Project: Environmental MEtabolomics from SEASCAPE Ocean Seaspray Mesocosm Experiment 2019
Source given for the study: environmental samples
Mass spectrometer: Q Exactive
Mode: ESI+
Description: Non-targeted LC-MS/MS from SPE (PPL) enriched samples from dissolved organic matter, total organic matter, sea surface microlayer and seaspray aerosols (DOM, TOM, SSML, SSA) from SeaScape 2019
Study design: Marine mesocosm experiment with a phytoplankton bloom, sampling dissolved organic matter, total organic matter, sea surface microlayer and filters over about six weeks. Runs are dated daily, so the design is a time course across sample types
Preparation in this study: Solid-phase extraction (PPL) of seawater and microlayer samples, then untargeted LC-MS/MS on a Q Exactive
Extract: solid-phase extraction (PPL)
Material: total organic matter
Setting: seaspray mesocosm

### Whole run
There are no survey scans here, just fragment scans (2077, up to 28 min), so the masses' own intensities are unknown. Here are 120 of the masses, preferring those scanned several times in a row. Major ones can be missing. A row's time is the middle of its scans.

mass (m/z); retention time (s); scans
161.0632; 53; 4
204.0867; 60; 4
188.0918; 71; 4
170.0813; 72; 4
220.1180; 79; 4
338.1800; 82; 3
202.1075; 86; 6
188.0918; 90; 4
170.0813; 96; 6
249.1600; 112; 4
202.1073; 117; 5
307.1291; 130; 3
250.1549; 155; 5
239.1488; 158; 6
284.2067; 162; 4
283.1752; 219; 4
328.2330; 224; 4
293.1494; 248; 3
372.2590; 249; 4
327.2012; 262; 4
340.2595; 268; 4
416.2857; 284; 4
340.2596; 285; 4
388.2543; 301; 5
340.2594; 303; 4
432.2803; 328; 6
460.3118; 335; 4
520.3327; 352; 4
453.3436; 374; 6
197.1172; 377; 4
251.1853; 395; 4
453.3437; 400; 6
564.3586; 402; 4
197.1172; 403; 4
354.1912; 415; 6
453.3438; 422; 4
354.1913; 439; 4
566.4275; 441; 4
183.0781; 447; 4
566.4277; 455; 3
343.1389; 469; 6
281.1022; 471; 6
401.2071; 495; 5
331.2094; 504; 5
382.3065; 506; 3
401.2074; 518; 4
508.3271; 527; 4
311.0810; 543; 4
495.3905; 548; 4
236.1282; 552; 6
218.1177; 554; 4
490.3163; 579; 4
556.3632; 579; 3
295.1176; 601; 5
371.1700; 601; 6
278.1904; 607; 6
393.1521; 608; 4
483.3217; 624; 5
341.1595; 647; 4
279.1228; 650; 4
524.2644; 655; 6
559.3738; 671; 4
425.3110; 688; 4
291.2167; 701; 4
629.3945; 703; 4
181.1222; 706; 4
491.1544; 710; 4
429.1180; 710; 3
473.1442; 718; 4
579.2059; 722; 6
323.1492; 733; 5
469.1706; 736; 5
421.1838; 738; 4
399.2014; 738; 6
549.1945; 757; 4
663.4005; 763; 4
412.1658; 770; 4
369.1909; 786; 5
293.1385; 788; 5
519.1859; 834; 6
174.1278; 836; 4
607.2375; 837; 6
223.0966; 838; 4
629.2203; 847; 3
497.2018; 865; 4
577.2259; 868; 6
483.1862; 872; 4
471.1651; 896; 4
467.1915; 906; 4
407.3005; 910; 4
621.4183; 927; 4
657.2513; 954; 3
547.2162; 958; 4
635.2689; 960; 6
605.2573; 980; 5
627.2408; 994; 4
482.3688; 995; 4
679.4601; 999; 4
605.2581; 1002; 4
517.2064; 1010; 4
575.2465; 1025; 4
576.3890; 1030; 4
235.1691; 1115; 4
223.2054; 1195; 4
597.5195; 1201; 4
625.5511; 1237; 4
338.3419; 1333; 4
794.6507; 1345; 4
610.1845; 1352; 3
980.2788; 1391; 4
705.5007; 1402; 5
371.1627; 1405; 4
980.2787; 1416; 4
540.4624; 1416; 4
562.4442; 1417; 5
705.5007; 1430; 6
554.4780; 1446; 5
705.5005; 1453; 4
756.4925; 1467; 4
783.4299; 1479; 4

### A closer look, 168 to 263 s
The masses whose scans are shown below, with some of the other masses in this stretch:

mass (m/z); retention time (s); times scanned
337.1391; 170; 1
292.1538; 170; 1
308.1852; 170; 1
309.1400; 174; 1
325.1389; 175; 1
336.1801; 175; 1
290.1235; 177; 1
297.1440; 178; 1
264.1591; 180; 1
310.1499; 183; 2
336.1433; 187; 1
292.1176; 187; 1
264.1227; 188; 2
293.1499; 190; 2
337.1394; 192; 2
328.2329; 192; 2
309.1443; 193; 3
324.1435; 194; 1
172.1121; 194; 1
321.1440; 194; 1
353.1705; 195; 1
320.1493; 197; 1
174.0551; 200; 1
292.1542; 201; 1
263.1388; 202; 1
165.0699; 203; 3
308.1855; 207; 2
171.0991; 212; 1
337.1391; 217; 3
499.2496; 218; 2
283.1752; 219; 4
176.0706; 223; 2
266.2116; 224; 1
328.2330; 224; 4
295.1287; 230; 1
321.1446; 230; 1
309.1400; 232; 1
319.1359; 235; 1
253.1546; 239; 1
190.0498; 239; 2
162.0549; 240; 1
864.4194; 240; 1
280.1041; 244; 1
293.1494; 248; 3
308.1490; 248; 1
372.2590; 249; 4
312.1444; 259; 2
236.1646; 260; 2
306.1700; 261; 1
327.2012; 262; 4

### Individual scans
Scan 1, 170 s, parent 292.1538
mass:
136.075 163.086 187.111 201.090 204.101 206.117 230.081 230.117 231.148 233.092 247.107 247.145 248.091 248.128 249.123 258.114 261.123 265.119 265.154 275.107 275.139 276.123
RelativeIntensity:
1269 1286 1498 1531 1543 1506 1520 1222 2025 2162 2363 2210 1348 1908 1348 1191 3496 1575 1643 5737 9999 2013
Reads as calcium adduct ion (CaC11H25N4ONa+).

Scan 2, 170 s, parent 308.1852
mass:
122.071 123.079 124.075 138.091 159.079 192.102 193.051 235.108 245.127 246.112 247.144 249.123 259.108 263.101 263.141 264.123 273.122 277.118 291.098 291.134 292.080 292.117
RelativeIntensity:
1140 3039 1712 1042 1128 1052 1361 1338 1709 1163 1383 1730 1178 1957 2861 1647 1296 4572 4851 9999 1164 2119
Reads as metal adduct ion.

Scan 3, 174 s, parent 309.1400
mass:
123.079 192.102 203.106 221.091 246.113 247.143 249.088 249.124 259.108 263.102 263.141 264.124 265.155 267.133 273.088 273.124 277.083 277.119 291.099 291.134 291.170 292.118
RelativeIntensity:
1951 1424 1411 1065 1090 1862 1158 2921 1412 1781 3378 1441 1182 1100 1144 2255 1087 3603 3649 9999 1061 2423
Reads as calcium adduct ion (CaC12H29O4S+).

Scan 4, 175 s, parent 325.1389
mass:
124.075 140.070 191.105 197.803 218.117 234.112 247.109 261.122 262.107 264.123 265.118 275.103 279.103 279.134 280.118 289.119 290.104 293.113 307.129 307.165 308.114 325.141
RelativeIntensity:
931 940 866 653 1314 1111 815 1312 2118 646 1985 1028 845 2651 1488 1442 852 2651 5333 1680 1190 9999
Best ion formula, uncertain: C15H21N2O6+.
Peak assignments:
- m/z 124.075 C7H10NO+
- m/z 140.070 C7H10NO2+ (loss of C8H11NO4)
- m/z 218.117 C13H16NO2+ (loss of C2H5NO4)
- m/z 234.112 C13H16NO3+ (loss of C2H5NO3)
- m/z 262.107 C14H16NO4+ (loss of CH5NO2)
- m/z 264.123 C14H18NO4+ (loss of CH3NO2)
- m/z 265.118 C13H17N2O4+ (loss of C2H4O2)
- m/z 275.103 C14H15N2O4+
- m/z 279.134 C14H19N2O4+ (loss of CH2O2)
- m/z 280.118 C14H18NO5+ (loss of CH3NO)
- m/z 289.119 C15H17N2O4+ (loss of 2 H2O)
- m/z 293.113 C14H17N2O5+ (loss of CH4O)
- m/z 307.129 C15H19N2O5+ (loss of H2O)
- m/z 325.141 precursor

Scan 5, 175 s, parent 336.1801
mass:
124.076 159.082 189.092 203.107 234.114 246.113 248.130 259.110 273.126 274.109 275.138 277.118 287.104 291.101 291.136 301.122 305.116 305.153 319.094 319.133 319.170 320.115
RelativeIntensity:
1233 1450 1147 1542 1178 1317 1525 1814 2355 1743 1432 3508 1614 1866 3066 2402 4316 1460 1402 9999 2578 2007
Low-mass fragments fit 124.076 C7H10NO+.

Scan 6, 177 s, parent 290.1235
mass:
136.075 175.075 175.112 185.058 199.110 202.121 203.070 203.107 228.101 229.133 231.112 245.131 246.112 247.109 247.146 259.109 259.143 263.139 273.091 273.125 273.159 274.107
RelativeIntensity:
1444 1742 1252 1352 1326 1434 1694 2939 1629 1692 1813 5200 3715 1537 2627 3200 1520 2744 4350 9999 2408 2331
No confident match or formula.

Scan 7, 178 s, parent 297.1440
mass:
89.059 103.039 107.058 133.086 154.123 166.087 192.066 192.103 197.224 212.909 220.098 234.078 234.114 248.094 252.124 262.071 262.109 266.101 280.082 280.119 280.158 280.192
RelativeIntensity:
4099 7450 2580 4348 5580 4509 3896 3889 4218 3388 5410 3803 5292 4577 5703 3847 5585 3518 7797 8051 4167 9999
Mass differences fit CH5N to 266.101. Low-mass fragments fit 154.123 C9H16NO+, 133.086 C6H13O3+, 103.039 C4H7O3+, 89.059 C4H9O2+. Often a marker: 133.086 (polyethylene glycol unit), 89.059 (polyethylene glycol unit); isomers are possible.

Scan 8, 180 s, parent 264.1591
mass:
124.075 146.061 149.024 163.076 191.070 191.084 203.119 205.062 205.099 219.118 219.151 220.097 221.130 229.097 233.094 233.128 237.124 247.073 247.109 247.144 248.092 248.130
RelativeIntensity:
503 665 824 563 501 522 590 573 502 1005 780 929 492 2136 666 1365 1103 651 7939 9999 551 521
Reads as calcium adduct ion (CaC9H26N3O3+).

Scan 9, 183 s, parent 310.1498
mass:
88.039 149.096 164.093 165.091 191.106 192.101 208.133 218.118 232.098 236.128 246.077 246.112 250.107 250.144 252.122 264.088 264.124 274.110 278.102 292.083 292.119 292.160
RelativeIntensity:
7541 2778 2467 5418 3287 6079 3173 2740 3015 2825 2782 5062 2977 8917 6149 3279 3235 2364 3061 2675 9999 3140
Mass differences fit C6H10O4 to 164.093. Low-mass fragments fit 164.093 C7H10N5+, 88.039 C3H6NO2+.

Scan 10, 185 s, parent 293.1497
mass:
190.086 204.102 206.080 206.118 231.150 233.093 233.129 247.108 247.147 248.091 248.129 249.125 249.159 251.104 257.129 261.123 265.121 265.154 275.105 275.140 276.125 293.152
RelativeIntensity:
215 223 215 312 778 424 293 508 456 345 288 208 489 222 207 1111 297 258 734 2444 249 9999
Mass differences fit H2O to 275.140, CH4O to 261.123, CO2 to 249.159, C2H6O to 247.108.

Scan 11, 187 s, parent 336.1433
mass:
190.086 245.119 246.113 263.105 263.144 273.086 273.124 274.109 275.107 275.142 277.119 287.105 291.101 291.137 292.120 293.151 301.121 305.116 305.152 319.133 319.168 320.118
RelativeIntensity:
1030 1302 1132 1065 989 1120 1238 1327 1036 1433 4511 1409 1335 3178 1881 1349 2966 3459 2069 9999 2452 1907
Mass differences fit C6H10O4 to 190.086.

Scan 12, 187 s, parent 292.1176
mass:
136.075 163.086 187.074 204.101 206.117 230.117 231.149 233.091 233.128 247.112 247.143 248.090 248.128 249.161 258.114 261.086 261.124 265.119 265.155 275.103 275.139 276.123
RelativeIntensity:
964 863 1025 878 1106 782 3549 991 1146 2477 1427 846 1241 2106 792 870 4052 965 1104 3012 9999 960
Reads as calcium adduct ion (CaC9H22N3O5+).

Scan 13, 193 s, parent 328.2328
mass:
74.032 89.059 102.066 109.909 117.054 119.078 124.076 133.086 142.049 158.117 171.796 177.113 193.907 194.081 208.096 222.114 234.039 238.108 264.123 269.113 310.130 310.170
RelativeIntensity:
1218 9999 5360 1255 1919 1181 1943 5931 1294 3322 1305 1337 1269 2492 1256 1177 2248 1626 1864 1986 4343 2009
Best ion formula, uncertain: C14H34NO7+. This scan alone may not settle the call.

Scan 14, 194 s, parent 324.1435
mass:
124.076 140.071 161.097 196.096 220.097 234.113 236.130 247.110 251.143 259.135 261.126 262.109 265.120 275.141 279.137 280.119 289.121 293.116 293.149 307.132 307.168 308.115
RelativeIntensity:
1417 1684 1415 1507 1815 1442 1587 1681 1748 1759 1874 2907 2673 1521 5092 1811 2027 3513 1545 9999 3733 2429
Best ion formula, uncertain: C16H22NO6+. This spectrum alone may not be enough to confirm it. Some main peaks are unassigned, so the spectrum may be mixed.

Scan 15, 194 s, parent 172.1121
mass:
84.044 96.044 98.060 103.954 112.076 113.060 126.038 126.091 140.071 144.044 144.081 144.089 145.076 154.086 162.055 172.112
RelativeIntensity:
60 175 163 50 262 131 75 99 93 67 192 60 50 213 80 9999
Mass differences fit C2H4 to 144.081. Low-mass fragments fit 144.081 C10H10N+.

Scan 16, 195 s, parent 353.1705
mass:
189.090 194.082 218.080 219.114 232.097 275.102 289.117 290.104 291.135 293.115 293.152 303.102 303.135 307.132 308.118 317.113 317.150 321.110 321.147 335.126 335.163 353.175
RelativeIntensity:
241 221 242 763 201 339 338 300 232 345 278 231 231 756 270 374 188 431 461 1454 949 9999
Mass differences fit 2 H2O to 317.150.

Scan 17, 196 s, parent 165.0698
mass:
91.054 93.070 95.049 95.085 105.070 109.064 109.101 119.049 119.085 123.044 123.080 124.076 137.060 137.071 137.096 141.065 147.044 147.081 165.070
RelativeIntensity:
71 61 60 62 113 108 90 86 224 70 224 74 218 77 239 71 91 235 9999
Not annotated.

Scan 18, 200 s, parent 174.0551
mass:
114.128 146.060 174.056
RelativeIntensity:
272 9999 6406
Ion C10H8NO2+, likely [M+H]+ of C10H7NO2; structure open.
Peak assignments:
- m/z 146.060 C9H8NO+ (loss of CO)
- m/z 174.056 precursor
Possible structures for C10H7NO2 [M+H]+ (probability):
- 2-quinolinecarboxylic acid, O=C(O)c1ccc2ccccc2n1 36%
- N-Phenylmaleimide, O=C1C=CC(=O)N1c1ccccc1 8%
- 8-hydroxyisoquinoline-5-carbaldehyde, O=Cc1ccc(O)c2cnccc12 4%
- not listed 52%

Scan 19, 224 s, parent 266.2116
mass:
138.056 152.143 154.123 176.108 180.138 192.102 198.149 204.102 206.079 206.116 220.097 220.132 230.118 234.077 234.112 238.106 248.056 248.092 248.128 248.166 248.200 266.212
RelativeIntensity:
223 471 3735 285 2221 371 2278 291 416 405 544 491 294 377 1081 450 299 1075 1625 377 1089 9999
Best ion formula, uncertain: C16H28NO2+. This spectrum alone may not be enough to confirm it.
Peak assignments:
- m/z 138.056 C7H8NO2+ (loss of C9H20)
- m/z 152.143 C10H18N+ (loss of C6H10O2)
- m/z 154.123 C9H16NO+ (loss of C7H12O)
- m/z 180.138 C11H18NO+ (loss of C5H10O)
- m/z 198.149 C11H20NO2+ (loss of C5H8)
- m/z 248.200 C16H26NO+ (loss of H2O)
- m/z 266.212 precursor

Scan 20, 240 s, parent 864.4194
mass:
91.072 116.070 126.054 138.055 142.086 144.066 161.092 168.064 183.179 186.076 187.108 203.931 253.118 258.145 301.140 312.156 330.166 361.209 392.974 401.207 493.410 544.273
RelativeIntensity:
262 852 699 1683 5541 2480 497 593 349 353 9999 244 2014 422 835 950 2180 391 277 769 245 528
Ion C36H62N7O17+, likely [M+H]+ of C36H61N7O17; structure open.
Peak assignments:
- m/z 116.070 C5H10NO2+
- m/z 126.054 C6H8NO2+
- m/z 138.055 C7H8NO2+
- m/z 142.086 C7H12NO2+
- m/z 144.066 C6H10NO3+
- m/z 161.092 C6H13N2O3+
- m/z 187.108 C8H15N2O3+
- m/z 253.118 C12H17N2O4+
- m/z 258.145 C11H20N3O4+

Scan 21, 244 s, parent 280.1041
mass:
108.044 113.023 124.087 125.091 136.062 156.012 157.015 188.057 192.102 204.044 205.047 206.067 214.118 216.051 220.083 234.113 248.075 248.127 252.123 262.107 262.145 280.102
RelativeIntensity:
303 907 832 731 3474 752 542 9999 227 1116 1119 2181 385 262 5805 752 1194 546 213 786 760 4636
Ion C11H14N5O4+, likely [M+H]+ of C11H13N5O4; structure open.
Peak assignments:
- m/z 113.023 C5H5O3+ (loss of C6H9N5O)
- m/z 124.087 C6H10N3+ (loss of C5H4N2O4)
- m/z 136.062 C5H6N5+ (loss of C6H8O4)
- m/z 188.057 C8H6N5O+ (loss of C3H8O3)
- m/z 205.047 C9H7N3O3+•
- m/z 206.067 C8H8N5O2+ (loss of C3H6O2)
- m/z 220.083 C9H10N5O2+ (loss of C2H4O2)
- m/z 280.102 precursor
Possible structures for C11H13N5O4 [M+H]+ (probability):
- COC(=O)CC(Nc1ncnc2nc[nH]c12)C(=O)OC (in silico) 17%
- not listed 83%

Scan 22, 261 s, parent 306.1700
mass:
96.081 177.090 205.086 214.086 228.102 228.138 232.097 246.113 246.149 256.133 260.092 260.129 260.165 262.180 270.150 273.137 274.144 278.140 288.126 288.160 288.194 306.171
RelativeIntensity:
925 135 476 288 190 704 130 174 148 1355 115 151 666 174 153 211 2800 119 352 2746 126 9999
Ion C17H24NO4+, likely [M+H]+ of C17H23NO4; structure open.
Peak assignments:
- m/z 96.081 C6H10N+
- m/z 177.090 C11H13O2+ (loss of C6H11NO2)
- m/z 205.086 C12H13O3+ (loss of C5H11NO)
- m/z 228.102 C14H14NO2+
- m/z 228.138 C15H18NO+ (loss of C2H6O3)
- m/z 232.097 C13H14NO3+ (loss of C4H10O)
- m/z 246.113 C14H16NO3+ (loss of C3H8O)
- m/z 246.149 C15H20NO2+ (loss of C2H4O2)
- m/z 256.133 C16H18NO2+
- m/z 260.129 C15H18NO3+ (loss of C2H6O)
- m/z 260.165 C16H22NO2+ (loss of CH2O2)
- m/z 262.180 C16H24NO2+ (loss of CO2)
- m/z 274.144 C16H20NO3+ (loss of CH4O)
- m/z 288.160 C17H22NO3+ (loss of H2O)
- m/z 306.171 precursor
Possible structures for C17H23NO4 [M+H]+ (probability):
- COC1CC=C2CCN3CCCC4(O)COC(=O)C=C4C23C1 21%
- COC1CC=C2CCN3CCCC4(CO)OC(=O)C=C4C23C1 6%
- CCC1=CC2CC3(OC(=O)C=C13)C1CCC(C(OC)OC)N21 4%
- COC(=O)CCC1CC2=CC(=O)OC23CC1N1CCCCC13 (in silico) 3%
- not listed 66%

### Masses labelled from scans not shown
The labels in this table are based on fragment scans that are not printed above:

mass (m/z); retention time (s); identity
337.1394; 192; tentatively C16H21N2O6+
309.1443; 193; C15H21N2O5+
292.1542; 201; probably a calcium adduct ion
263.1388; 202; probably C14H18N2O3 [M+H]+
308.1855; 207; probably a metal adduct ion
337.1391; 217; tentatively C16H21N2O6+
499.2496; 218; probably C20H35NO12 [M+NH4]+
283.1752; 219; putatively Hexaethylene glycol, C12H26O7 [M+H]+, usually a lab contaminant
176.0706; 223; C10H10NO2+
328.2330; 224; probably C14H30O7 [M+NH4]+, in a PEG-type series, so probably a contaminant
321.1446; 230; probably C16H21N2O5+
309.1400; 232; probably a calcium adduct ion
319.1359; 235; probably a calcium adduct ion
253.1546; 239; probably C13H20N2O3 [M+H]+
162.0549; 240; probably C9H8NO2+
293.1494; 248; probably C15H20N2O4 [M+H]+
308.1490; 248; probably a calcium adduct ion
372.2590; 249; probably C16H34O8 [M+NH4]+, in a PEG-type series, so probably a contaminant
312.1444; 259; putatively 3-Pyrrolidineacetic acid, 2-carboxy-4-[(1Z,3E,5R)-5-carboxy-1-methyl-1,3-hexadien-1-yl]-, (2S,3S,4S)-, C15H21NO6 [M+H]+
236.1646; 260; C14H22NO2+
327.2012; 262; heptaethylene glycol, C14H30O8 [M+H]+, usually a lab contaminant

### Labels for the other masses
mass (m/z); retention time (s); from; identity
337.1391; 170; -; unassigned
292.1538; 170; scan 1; probably a calcium adduct ion
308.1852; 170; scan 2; probably a metal adduct ion
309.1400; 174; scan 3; probably a calcium adduct ion
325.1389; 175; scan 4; tentatively C15H21N2O6+
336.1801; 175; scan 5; unassigned
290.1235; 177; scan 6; unassigned
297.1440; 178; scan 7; unassigned
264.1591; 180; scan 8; probably a calcium adduct ion
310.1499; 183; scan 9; unassigned
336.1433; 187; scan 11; unassigned
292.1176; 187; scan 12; probably a calcium adduct ion
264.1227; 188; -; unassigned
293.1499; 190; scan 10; unassigned
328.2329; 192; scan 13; tentatively C14H34NO7+
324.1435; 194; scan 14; tentatively C16H22NO6+ (the spectrum may be mixed)
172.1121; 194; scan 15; unassigned
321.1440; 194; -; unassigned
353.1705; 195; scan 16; unassigned
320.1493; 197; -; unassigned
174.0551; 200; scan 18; probably C10H7NO2 [M+H]+
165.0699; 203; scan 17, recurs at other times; unassigned (perhaps background, or a peak's tail)
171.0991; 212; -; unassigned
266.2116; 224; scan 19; tentatively C16H28NO2+
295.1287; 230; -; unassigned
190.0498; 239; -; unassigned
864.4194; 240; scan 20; probably C36H61N7O17 [M+H]+
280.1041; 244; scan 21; probably C11H13N5O4 [M+H]+
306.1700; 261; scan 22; probably C17H23NO4 [M+H]+